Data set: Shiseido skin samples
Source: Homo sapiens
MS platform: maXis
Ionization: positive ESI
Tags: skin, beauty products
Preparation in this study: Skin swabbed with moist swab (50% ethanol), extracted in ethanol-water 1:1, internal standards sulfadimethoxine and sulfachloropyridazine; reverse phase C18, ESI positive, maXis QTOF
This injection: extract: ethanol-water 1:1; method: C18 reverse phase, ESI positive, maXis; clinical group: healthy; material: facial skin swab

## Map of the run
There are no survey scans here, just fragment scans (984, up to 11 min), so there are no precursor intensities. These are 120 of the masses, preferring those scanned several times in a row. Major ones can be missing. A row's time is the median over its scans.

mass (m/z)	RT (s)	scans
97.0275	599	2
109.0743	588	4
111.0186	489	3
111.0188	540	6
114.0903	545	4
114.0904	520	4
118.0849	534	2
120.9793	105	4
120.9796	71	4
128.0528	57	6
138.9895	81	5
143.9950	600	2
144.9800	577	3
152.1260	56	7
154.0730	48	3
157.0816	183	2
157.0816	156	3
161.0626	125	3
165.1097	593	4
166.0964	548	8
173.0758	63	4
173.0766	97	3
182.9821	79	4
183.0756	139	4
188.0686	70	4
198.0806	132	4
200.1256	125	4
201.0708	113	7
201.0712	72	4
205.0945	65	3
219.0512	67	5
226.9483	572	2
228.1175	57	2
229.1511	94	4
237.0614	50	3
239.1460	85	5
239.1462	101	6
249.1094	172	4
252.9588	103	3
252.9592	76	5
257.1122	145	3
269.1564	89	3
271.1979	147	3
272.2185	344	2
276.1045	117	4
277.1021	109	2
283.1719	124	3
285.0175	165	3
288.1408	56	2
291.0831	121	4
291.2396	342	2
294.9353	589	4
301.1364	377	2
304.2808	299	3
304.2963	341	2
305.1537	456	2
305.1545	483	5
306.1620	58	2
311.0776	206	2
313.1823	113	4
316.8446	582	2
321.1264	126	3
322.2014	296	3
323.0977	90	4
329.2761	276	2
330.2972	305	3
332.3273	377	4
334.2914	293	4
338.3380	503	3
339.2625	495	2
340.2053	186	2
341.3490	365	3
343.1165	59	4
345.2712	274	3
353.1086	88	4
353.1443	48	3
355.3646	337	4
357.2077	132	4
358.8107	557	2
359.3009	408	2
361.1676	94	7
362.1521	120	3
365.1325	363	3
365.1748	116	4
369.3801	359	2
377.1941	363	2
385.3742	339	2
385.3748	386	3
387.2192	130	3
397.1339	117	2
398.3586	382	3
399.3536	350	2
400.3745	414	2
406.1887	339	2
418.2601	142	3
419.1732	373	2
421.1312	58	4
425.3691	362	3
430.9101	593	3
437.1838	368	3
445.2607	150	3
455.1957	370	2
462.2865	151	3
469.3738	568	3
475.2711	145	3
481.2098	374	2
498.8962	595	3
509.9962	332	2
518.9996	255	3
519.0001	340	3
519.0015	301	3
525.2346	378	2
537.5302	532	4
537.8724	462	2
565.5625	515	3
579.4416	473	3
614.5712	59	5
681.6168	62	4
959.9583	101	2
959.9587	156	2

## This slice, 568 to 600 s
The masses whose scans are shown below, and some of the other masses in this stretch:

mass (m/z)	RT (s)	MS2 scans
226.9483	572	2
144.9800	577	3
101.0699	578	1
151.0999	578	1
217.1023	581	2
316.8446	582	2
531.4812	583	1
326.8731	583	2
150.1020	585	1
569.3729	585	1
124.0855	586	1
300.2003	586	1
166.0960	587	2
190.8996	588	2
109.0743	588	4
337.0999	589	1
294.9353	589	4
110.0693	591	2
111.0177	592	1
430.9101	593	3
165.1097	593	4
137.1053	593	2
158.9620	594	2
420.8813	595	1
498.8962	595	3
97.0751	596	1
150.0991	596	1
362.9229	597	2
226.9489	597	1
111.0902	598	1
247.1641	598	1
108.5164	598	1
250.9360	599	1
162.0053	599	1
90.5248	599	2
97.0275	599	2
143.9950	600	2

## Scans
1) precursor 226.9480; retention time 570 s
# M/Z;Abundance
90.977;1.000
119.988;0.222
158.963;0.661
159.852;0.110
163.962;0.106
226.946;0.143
Likely inorganic or metal-containing ion. This scan alone may not settle the call. (p = 0.77)

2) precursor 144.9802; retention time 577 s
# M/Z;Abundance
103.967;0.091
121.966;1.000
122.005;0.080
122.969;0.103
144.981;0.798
Likely inorganic or metal-containing ion. This scan alone may not settle the call. (p = 0.76)

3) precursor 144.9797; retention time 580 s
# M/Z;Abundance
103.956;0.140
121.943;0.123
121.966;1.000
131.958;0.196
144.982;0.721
Likely inorganic or metal-containing ion. This scan alone may not settle the call. (p = 0.73)

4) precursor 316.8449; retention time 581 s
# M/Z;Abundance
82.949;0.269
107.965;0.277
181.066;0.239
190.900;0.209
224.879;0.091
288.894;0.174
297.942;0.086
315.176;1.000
Likely inorganic or metal-containing ion. This scan alone may not settle the call. (p = 0.67)

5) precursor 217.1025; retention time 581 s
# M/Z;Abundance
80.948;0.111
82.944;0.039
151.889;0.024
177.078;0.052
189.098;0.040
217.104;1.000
Likely inorganic or metal-containing ion. This scan alone may not settle the call. (p = 0.59)

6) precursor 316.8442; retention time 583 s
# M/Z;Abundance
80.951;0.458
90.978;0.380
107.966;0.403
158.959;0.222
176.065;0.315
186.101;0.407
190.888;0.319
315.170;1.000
Likely inorganic or metal-containing ion. This scan alone may not settle the call. (p = 0.62)

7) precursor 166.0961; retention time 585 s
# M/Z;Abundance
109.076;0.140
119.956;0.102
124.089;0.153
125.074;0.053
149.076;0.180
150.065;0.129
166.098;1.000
Ion formula probably C8H12N3O+. This scan alone may not settle the call.

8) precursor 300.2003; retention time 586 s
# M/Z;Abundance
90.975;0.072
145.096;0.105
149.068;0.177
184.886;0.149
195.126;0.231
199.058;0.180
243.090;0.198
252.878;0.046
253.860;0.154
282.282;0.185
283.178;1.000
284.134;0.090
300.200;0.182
Ion formula probably C12H30NO7+. This scan alone may not settle the call. (p = 0.86).
Assigned peaks: m/z 283.178 C12H27O7+ (NH3 lost); m/z 300.200 C12H30NO7+ (precursor)

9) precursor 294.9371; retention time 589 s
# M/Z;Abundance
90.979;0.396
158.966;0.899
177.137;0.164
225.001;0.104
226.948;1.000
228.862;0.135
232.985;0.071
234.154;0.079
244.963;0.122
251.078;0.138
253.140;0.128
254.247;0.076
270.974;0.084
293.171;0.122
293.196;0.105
Likely salt cluster ion. (p = 0.80)

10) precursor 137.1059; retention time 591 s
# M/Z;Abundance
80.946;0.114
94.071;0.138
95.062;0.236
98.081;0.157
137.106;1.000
Ion formula probably C8H13N2+. This scan alone may not settle the call.

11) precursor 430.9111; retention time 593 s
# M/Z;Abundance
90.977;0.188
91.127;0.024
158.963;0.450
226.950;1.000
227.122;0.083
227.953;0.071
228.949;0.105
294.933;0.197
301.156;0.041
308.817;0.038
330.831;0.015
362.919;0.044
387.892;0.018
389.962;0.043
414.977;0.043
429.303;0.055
Likely salt cluster ion. (p = 0.80)

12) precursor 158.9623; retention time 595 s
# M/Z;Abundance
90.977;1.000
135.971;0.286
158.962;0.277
Likely salt cluster ion. This scan alone may not settle the call. (p = 0.94)

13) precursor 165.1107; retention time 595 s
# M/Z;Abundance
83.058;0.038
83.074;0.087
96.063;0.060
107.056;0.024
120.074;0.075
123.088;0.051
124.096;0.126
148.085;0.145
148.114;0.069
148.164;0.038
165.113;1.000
Ion C6H14N4Na+, likely [M+Na]+ of C6H14N4; structure open. This scan alone may not settle the call. (p = 0.74).
Assigned peaks: m/z 83.058 C2H8N2Na+ (C4H6N2 lost); m/z 107.056 C4H8N2Na+ (C2H6N2 lost); m/z 123.088 C5H12N2Na+ (CH2N2 lost); m/z 148.085 C6H11N3Na+ (NH3 lost); m/z 165.113 C6H14N4Na+ (precursor)

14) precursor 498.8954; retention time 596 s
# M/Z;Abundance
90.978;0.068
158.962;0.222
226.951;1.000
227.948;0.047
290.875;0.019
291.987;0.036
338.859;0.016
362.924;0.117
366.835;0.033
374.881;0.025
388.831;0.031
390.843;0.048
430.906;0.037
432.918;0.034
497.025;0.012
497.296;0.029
Likely inorganic or metal-containing ion. (p = 0.80)

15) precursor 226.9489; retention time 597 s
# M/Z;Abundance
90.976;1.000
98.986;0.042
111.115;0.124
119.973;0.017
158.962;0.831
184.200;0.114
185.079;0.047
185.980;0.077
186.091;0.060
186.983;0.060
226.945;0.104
Likely salt cluster ion. This scan alone may not settle the call. (p = 0.91)

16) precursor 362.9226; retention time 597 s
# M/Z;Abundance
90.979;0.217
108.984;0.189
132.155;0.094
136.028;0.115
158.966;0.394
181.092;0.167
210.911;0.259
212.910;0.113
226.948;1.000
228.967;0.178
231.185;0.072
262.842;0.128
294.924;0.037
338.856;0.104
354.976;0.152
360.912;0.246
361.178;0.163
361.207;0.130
Likely salt cluster ion. This scan alone may not settle the call. (p = 0.78)

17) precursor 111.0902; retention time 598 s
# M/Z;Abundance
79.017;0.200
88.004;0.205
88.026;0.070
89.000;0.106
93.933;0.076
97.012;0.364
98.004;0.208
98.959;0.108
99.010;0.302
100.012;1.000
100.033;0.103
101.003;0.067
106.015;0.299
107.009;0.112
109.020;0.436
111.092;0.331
Ion formula probably C6H11N2+. Much of the strong signal is not assigned to this ion.

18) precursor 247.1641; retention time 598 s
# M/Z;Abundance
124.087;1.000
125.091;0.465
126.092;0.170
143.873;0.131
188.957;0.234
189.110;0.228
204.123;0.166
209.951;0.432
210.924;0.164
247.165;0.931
Ion formula probably C12H19N6+. This scan alone may not settle the call.

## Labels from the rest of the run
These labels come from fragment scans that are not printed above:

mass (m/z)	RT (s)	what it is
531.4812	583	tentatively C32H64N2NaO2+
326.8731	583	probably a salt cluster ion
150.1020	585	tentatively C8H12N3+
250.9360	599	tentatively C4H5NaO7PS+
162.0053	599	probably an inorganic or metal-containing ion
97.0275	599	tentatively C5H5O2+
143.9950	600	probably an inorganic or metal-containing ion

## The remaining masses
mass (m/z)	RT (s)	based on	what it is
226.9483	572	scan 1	probably an inorganic or metal-containing ion
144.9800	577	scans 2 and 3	probably an inorganic or metal-containing ion
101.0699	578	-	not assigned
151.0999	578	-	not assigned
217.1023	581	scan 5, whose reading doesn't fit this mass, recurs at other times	not assigned (perhaps background, or a peak's tail)
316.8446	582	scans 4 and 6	probably an inorganic or metal-containing ion
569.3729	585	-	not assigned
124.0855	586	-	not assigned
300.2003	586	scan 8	tentatively C12H30NO7+
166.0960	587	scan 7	tentatively C8H12N3O+
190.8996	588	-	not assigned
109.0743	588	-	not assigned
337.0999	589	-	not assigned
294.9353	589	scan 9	probably a salt cluster ion
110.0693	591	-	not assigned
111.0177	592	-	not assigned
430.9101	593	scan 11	probably a salt cluster ion
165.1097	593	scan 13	probably C6H14N4 [M+Na]+
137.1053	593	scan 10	tentatively C8H13N2+
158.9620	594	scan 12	probably a salt cluster ion
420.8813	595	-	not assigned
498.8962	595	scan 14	probably an inorganic or metal-containing ion
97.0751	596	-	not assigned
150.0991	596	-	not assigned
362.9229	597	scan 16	probably a salt cluster ion
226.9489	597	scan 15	probably a salt cluster ion
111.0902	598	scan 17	tentatively C6H11N2+ (the spectrum may be mixed)
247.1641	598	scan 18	tentatively C12H19N6+
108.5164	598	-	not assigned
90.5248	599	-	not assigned